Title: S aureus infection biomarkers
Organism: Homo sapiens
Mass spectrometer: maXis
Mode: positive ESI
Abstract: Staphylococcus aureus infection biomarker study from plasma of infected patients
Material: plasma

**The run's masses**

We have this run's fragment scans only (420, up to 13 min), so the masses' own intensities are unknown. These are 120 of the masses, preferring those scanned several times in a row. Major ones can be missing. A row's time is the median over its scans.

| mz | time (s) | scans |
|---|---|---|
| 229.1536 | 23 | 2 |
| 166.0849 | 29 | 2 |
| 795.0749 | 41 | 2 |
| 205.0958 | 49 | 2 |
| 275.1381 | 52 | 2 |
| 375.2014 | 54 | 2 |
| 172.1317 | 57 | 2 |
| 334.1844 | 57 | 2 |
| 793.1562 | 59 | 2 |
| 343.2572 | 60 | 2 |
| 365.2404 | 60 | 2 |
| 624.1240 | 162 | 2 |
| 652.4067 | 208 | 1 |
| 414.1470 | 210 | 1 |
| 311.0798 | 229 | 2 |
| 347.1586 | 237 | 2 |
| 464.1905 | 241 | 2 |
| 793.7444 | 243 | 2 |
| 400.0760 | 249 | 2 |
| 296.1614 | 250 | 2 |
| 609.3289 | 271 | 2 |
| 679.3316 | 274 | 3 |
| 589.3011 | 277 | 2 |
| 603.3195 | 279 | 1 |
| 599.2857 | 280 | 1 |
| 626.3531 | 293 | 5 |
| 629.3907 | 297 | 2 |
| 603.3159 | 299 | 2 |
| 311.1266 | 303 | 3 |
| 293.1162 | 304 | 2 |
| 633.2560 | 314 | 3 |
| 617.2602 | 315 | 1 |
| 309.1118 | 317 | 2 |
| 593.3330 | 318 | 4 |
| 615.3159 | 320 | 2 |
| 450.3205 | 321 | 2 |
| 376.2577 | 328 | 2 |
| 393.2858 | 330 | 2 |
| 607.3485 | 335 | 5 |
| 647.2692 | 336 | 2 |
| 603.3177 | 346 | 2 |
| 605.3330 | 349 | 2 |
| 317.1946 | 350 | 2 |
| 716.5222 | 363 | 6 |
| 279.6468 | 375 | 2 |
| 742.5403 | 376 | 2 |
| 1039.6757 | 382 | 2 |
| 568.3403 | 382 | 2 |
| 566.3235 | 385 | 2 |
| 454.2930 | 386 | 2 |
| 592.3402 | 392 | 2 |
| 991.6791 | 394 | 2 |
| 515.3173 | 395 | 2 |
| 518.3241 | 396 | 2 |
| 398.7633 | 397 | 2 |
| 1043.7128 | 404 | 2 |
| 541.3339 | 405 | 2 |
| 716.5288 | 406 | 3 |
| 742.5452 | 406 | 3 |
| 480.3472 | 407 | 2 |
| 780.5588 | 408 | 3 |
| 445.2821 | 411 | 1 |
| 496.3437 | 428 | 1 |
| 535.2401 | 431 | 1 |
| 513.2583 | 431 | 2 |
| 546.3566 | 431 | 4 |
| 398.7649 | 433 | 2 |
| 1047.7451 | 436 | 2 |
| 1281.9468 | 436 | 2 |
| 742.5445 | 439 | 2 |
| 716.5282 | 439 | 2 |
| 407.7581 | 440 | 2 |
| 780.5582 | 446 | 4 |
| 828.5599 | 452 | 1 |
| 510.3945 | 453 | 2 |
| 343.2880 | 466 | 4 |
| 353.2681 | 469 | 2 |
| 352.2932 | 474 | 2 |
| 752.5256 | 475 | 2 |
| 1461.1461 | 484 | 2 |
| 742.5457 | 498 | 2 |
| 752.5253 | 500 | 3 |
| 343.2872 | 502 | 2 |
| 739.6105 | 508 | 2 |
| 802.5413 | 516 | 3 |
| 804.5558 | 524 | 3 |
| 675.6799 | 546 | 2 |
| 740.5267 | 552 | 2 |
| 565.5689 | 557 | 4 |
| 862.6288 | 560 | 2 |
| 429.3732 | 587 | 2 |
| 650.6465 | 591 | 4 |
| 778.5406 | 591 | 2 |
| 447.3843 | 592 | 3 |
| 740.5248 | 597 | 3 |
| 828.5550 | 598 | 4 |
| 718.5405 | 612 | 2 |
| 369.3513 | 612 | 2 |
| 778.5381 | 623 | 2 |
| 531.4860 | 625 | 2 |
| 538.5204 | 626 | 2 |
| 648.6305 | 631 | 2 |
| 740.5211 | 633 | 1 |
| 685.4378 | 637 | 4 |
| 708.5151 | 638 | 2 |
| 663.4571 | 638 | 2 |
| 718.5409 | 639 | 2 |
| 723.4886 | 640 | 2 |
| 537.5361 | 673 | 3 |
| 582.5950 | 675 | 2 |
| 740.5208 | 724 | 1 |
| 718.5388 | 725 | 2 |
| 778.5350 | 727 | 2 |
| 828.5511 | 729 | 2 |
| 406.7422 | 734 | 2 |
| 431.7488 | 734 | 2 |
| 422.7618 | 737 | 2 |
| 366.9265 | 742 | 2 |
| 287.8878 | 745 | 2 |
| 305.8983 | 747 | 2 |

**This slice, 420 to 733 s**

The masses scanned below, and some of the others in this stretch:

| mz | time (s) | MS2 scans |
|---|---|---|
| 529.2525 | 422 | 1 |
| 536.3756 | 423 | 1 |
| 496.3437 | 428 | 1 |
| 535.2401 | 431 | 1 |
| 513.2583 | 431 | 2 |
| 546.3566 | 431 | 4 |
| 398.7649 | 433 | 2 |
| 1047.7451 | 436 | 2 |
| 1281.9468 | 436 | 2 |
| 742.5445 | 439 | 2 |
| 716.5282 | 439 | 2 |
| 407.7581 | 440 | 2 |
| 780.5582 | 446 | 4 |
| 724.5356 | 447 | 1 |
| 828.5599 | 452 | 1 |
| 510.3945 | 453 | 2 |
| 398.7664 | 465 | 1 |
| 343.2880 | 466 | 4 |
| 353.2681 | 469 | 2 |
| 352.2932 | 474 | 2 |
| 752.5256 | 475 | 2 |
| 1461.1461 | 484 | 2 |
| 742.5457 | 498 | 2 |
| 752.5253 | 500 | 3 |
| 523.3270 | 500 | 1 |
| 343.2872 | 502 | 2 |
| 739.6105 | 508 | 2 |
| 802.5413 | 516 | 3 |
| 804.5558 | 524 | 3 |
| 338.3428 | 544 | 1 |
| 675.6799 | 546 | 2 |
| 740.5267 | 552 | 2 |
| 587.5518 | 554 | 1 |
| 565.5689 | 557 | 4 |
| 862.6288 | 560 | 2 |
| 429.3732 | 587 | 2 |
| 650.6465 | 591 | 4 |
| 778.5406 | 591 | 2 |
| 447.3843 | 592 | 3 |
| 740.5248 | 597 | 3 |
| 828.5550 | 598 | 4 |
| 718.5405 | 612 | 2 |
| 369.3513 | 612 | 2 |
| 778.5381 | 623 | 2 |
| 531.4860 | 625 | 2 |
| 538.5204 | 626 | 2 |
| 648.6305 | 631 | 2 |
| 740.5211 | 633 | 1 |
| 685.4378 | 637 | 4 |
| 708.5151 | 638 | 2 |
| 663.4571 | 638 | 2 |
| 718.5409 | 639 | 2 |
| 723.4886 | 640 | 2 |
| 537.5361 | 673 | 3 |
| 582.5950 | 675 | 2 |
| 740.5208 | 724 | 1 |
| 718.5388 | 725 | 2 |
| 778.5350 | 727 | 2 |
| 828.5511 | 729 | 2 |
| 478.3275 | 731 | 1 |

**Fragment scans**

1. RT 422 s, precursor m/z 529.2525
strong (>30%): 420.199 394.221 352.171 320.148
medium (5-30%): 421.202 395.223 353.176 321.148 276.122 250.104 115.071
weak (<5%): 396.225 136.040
Likely formula C32H33FN2O4 ([M+H]+, ion C32H34FN2O4+).
Assigned peaks: 276.122: C15H18NO4+; 250.104: C13H16NO4+
Ranked candidates for C32H33FN2O4 [M+H]+: COC(=O)CCCCn1c(-c2ccc(F)cc2)c(-c2ccccc2)c(C(=O)Nc2ccc(O)cc2)c1C(C)C (in silico) (11%); COC(=O)CCCCn1c(-c2ccc(F)cc2)c(-c2ccccc2)c(C(=O)Nc2ccccc2O)c1C(C)C (in silico) (4%); other (85%)

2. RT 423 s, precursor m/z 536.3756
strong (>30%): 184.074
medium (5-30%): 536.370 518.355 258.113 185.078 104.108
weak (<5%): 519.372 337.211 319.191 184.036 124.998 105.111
Tentatively the lipid LPC 19:1 (C27H54NO7P, [M+H]+).
Assigned peaks: 536.370: precursor; 518.355: C27H53NO6P+ (loss of H2O); 337.211: C16H34O5P+ (loss of C11H21NO2); 184.036: C4H11NO5P+; 124.998: C2H6O4P+; 104.108: C5H14NO+

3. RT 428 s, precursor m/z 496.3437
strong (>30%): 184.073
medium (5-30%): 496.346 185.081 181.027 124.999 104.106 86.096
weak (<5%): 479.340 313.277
Composition C24H51NO7P+; not identified further.
Assigned peaks: 185.081: C9H13O4+; 124.999: C2H6O4P+; 104.106: C5H14NO+; 86.096: C5H12N+

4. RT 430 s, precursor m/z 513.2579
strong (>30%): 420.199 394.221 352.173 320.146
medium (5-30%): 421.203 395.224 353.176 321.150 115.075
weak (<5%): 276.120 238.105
Likely formula C32H33FN2O3 ([M+H]+, ion C32H34FN2O3+).
Assigned peaks: 320.146: C21H19FNO+ (loss of C11H15NO2); 276.120: C19H15FN+; 115.075: C6H11O2+
Ranked candidates for C32H33FN2O3 [M+H]+: COC(=O)CCCCn1c(-c2ccc(F)cc2)c(-c2ccccc2)c(C(=O)Nc2ccccc2)c1C(C)C (in silico) (22%); other (78%)

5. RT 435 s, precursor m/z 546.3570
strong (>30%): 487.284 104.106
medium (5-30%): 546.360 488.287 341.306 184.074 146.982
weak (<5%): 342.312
Tentatively the lipid LPC 18:0 (C26H54NO7P, [M+Na]+).

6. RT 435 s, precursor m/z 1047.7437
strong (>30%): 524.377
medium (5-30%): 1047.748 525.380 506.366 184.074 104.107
Elutes with scan 5, and the two masses fit one molecule, C26H54NO7P, as [M+Na]+ there and [2M+H]+ here. So this ion is probably C52H109N2O14P2+.

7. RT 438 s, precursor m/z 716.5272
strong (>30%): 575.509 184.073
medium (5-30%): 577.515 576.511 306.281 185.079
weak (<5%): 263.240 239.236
Tentative composition C39H75NO8P+. This scan alone may not settle the call.
Assigned peaks: 575.509: C34H72O4P+ (loss of C5H3NO4); 306.281: C20H36NO+; 239.236: C16H31O+

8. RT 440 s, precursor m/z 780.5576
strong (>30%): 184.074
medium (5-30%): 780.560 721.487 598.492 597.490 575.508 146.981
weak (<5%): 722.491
Tentative composition C42H80NNaO8P+.

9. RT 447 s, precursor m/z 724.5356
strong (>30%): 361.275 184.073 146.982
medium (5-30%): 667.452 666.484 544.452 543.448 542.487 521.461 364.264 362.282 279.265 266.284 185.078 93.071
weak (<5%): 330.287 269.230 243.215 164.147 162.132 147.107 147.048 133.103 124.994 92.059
Tentative composition C41H75NO7P+. This scan alone may not settle the call.
Assigned peaks: 666.484: C38H69NO6P+ (loss of C3H6O); 521.461: C30H66O4P+; 279.265: C19H35O+; 266.284: C18H36N+; 146.982: C4H4O4P+

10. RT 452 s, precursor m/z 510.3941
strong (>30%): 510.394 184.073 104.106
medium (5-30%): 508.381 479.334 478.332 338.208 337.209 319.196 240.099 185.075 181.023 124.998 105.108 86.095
Likely formula C26H56NO6P ([M+H]+, ion C26H57NO6P+).
Assigned peaks: 510.394: precursor; 338.208: C15H33NO5P+ (loss of C11H24O); 337.209: C16H34O5P+ (loss of C10H23NO); 181.023: C5H10O5P+; 124.998: C2H6O4P+; 104.106: C5H14NO+; 86.095: C5H12N+

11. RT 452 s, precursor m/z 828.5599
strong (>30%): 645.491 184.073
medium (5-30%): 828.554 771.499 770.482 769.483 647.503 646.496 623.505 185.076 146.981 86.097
Tentative composition C46H80NNaO8P+. Class: Glycerophospholipids.
Assigned peaks: 828.554: precursor; 146.981: C2H5NaO4P+; 86.097: C5H12N+

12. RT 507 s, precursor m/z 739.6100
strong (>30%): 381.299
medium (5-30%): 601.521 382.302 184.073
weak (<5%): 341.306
Composition C42H84NaO8+; not identified further.
Assigned peaks: 601.521: C39H69O4+; 341.306: C21H41O3+

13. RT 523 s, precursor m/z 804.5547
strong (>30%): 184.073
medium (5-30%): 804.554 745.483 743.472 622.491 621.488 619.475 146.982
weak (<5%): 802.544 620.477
Lipid PC 38:7 (C46H78NO8P, [M+H]+); chains and positions are not fixed.
Assigned peaks: 804.554: precursor; 745.483: C43H70O8P+ (loss of C3H9N); 146.982: C4H4O4P+

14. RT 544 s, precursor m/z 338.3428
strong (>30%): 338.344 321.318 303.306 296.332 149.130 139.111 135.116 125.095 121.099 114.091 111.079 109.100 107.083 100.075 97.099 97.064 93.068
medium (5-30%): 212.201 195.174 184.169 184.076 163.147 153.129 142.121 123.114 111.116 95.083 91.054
Likely formula C22H43NO ([M+H]+, ion C22H44NO+). Class: Fatty Acyls.
Assigned peaks: 303.306: C22H39+ (loss of H2O + NH3); 296.332: C20H42N+ (loss of C2H2O); 212.201: C13H26NO+ (loss of C9H18); 195.174: C13H23O+ (loss of C9H21N); 184.169: C11H22NO+ (loss of C11H22); 163.147: C12H19+; 149.130: C11H17+; 142.121: C8H16NO+ (loss of C14H28); 139.111: C9H15O+ (loss of C13H29N); 135.116: C10H15+; 125.095: C8H13O+; 121.099: C9H13+; 114.091: C6H12NO+; 111.116: C8H15+; 111.079: C7H11O+; 109.100: C8H13+; 107.083: C8H11+; 100.075: C5H10NO+; 97.099: C7H13+; 97.064: C6H9O+; 95.083: C7H11+; 93.068: C7H9+; 91.054: C7H7+

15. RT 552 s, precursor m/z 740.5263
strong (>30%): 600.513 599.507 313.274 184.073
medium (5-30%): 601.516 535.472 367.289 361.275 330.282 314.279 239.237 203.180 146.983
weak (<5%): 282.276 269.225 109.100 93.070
Composition C41H75NO8P+; not identified further. Class: Glycerophospholipids.
Assigned peaks: 535.472: C34H63O4+; 313.274: C19H37O3+; 282.276: C18H36NO+; 269.225: C20H29+; 239.237: C16H31O+; 203.180: C15H23+; 146.983: C4H4O4P+; 109.100: C8H13+; 93.070: C7H9+

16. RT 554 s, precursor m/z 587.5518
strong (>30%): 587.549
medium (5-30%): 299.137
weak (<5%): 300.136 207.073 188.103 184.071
Composition C36H72N2NaO2+; not identified further. Another ion of the same compound would help confirm this.

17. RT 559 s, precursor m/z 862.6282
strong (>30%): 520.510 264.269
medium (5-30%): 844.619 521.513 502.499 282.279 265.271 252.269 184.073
Tentatively the lipid Hex2Cer 34:1;O2 (C46H87NO13, [M+H]+).
Assigned peaks: 844.619: C46H86NO12+ (loss of H2O); 520.510: C34H66NO2+; 502.499: C34H64NO+; 282.279: C18H36NO+; 264.269: C18H34N+; 252.269: C17H34N+

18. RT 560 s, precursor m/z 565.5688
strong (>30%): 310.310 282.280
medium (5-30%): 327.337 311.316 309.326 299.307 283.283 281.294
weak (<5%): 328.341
[M+H]+ of C36H72N2O2; a weak lead is N-[2-(hexadecanoylamino)ethyl]octadecanamide, CCCCCCCCCCCCCCCCCC(=O)NCCNC(=O)CCCCCCCCCCCCCCC or something close to it. This scan alone may not settle the call.
Assigned peaks: 327.337: C20H43N2O+; 310.310: C20H40NO+; 309.326: C20H41N2+; 299.307: C18H39N2O+; 282.280: C18H36NO+; 281.294: C18H37N2+

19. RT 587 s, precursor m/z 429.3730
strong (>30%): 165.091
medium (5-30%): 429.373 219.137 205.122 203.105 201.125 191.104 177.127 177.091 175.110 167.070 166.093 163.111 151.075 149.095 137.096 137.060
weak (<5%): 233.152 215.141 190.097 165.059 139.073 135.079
Tentative composition C29H49O2+.
Assigned peaks: 429.373: precursor; 233.152: C15H21O2+ (loss of C14H28); 219.137: C14H19O2+; 215.141: C15H19O+; 205.122: C13H17O2+; 203.105: C13H15O2+; 201.125: C14H17O+; 191.104: C12H15O2+; 177.127: C12H17O+; 177.091: C11H13O2+; 175.110: C12H15O+; 165.091: C10H13O2+; 163.111: C11H15O+; 151.075: C9H11O2+; 149.095: C10H13O+; 139.073: C8H11O2+; 137.096: C9H13O+; 137.060: C8H9O2+; 135.079: C9H11O+

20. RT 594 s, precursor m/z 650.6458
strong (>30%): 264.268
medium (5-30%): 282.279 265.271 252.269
Tentatively the lipid Cer 42:1;O2 (C42H83NO3, [M+H]+).
Assigned peaks: 282.279: C18H36NO+; 264.268: C18H34N+; 252.269: C17H34N+

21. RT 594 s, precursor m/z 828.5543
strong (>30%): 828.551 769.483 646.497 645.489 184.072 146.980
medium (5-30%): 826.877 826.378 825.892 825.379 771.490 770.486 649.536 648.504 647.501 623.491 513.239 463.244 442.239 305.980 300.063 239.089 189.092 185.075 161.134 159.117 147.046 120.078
Tentative composition C46H80NNaO8P+.

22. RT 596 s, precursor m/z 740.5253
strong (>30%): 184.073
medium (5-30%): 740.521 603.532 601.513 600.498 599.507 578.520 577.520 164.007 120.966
Tentative composition C41H75NO8P+.
Assigned peaks: 740.521: precursor; 603.532: C39H71O4+ (loss of C2H4NO4P); 600.498: C38H66NO4+ (loss of C3H9O4P); 577.520: C37H69O4+ (loss of C4H6NO4P)

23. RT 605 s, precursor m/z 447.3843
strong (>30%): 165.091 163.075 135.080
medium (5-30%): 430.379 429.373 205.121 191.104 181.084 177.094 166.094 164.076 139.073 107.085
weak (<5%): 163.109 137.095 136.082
Likely formula C29H50O3 ([M+H]+, ion C29H51O3+). Class: Prenol lipids.
Assigned peaks: 429.373: C29H49O2+ (loss of H2O); 205.121: C13H17O2+; 191.104: C12H15O2+; 181.084: C10H13O3+; 165.091: C10H13O2+; 163.109: C11H15O+; 163.075: C10H11O2+; 139.073: C8H11O2+; 137.095: C9H13O+; 135.080: C9H11O+; 107.085: C8H11+
Ranked candidates for C29H50O3 [M+H]+: Tocopherylquinone, CC1=C(C)C(=O)C(CCC(C)(O)CCCC(C)CCCC(C)CCCC(C)C)=C(C)C1=O (50%); CC1=C(C)C(=O)C2(CCC(C)CCCC(C)CCCC(C)CCCC(C)C)OC2(C)C1=O (6%); CC1=C(C)C2=C(CCC(C)(CCCC(C)CCCC(C)CCCC(C)C)O2)C(C)(O)C1=O (6%); Cc1c(O)c(C)c2c(c1CO)OC(C)(CCCC(C)CCCC(C)CCCC(C)C)CC2 (5%); CC1=C(C)C(C)(O)C(=O)C2=C1OC(C)(CCCC(C)CCCC(C)CCCC(C)C)CC2 (4%); other (29%)

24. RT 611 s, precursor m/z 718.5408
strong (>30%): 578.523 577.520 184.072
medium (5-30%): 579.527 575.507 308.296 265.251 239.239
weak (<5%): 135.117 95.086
Composition C39H77NO8P+; not identified further. Class: Glycerophospholipids.
Assigned peaks: 577.520: C37H69O4+ (loss of C2H8NO4P); 308.296: C20H38NO+; 265.251: C18H33O+; 135.117: C10H15+; 95.086: C7H11+

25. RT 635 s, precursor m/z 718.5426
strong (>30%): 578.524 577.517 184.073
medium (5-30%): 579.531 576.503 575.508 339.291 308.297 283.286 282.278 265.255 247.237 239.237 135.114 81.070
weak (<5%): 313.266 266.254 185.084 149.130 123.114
Composition C39H77NO8P+; not identified further.
Assigned peaks: 579.531: C37H71O4+ (loss of C2H6NO4P); 578.524: C33H73NO4P+ (loss of C6H4O4); 577.517: C37H69O4+ (loss of C2H8NO4P); 576.503: C33H71NO4P+ (loss of C6H6O4); 282.278: C18H36NO+; 239.237: C16H31O+; 149.130: C11H17+; 81.070: C6H9+

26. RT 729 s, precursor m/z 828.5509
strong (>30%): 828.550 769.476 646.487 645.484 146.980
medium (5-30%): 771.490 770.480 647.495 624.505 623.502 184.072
Composition C46H80NNaO8P+; not identified further.
Assigned peaks: 828.550: precursor; 771.490: C43H73NaO8P+ (loss of C3H7N); 769.476: C43H71NaO8P+ (loss of C3H9N); 146.980: C2H5NaO4P+

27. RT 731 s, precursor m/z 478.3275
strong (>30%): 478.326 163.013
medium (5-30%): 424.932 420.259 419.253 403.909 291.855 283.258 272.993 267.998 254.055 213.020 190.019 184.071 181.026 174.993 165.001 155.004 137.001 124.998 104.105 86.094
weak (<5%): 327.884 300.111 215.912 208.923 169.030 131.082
Composition C24H49NO6P+; not identified further.
Assigned peaks: 478.326: precursor; 419.253: C21H40O6P+ (loss of C3H9N); 283.258: C18H35O2+ (loss of C6H14NO4P); 163.013: C5H8O4P+; 124.998: C2H6O4P+; 104.105: C5H14NO+; 86.094: C5H12N+

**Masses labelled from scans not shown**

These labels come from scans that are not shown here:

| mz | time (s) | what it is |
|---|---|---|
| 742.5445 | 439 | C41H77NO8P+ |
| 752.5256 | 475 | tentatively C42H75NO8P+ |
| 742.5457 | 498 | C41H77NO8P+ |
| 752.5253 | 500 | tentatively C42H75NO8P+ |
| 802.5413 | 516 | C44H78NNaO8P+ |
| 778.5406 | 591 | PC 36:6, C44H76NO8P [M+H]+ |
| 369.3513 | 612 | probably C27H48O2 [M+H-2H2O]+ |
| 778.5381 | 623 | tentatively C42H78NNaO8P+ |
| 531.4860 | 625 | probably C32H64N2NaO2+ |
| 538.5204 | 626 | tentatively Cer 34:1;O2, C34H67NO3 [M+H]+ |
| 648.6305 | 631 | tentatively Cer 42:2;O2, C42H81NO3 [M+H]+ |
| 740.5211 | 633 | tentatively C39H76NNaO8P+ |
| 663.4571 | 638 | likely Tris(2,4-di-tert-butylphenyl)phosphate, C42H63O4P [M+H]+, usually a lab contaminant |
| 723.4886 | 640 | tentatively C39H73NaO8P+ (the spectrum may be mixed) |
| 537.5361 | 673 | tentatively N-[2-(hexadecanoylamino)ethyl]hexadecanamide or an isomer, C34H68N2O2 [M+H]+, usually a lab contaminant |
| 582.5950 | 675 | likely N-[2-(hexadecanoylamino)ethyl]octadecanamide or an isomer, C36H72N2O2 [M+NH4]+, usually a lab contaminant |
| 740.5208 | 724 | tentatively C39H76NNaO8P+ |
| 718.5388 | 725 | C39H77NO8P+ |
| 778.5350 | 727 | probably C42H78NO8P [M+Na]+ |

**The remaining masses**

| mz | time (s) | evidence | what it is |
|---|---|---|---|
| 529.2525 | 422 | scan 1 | probably C32H33FN2O4 [M+H]+ |
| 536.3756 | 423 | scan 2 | tentatively LPC 19:1, C27H54NO7P [M+H]+ |
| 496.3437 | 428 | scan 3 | C24H51NO7P+ |
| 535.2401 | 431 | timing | probably [M+Na]+ of the molecule that gives 513.2583 (C32H33FN2O3) |
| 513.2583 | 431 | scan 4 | probably C32H33FN2O3 [M+H]+ |
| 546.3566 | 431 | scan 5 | tentatively LPC 18:0, C26H54NO7P [M+Na]+ |
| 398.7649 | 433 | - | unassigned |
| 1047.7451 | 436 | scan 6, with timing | probably [2M+H]+ of the molecule that gives 546.3566 (tentatively LPC 18:0) |
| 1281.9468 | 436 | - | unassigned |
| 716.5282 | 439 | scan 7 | tentatively C39H75NO8P+ |
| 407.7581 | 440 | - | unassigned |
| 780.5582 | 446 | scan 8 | tentatively C42H80NNaO8P+ |
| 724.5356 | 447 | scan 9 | tentatively C41H75NO7P+ |
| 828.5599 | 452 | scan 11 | tentatively C46H80NNaO8P+ |
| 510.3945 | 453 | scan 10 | probably C26H56NO6P [M+H]+ |
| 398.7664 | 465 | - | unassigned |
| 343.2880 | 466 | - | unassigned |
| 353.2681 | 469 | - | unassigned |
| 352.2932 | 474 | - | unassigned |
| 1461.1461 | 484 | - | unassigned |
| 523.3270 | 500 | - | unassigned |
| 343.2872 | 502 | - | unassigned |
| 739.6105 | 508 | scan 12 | C42H84NaO8+ |
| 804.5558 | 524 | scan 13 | PC 38:7, C46H78NO8P [M+H]+ |
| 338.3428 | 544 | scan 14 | probably C22H43NO [M+H]+ |
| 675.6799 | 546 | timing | probably [2M+H]+ of the molecule that gives 338.3428 (C22H43NO) |
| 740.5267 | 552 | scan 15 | C41H75NO8P+ |
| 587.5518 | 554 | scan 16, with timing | probably [M+Na]+ of the molecule that gives 565.5689 (tentatively N-[2-(hexadecanoylamino)ethyl]octadecanamide or an isomer), usually a lab contaminant |
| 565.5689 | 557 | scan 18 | tentatively N-[2-(hexadecanoylamino)ethyl]octadecanamide or an isomer, C36H72N2O2 [M+H]+, usually a lab contaminant |
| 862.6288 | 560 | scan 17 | tentatively Hex2Cer 34:1;O2, C46H87NO13 [M+H]+ |
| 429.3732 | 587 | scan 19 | tentatively C29H49O2+ |
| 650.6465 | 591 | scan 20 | tentatively Cer 42:1;O2, C42H83NO3 [M+H]+ |
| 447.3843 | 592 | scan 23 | probably C29H50O3 [M+H]+ |
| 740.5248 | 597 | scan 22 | tentatively C41H75NO8P+ |
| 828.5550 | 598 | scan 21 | tentatively C46H80NNaO8P+ |
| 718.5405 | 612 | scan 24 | C39H77NO8P+ |
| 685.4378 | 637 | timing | probably [M+Na]+ of the molecule that gives 663.4571 (likely Tris(2,4-di-tert-butylphenyl)phosphate), usually a lab contaminant |
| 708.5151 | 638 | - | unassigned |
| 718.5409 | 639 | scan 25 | C39H77NO8P+ |
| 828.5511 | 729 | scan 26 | C46H80NNaO8P+ |
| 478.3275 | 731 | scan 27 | C24H49NO6P+ |

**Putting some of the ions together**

- At 431 s, 2 masses probably come from one molecule, C32H33FN2O3: 513.2583 [M+H]+ and 535.2401 [M+Na]+.
- At 431 s, 2 masses probably come from one molecule, tentatively LPC 18:0 (C26H54NO7P): 546.3566 [M+Na]+ and 1047.7451 [2M+H]+.
- At 544 s, 2 masses probably come from one molecule, C22H43NO: 338.3428 [M+H]+ and 675.6799 [2M+H]+.
- At 557 s, 2 masses probably come from one molecule, tentatively N-[2-(hexadecanoylamino)ethyl]octadecanamide or an isomer (C36H72N2O2), usually a lab contaminant: 565.5689 [M+H]+ and 587.5518 [M+Na]+.
- At 638 s, 2 masses probably come from one molecule, likely Tris(2,4-di-tert-butylphenyl)phosphate (C42H63O4P), usually a lab contaminant: 663.4571 [M+H]+ and 685.4378 [M+Na]+.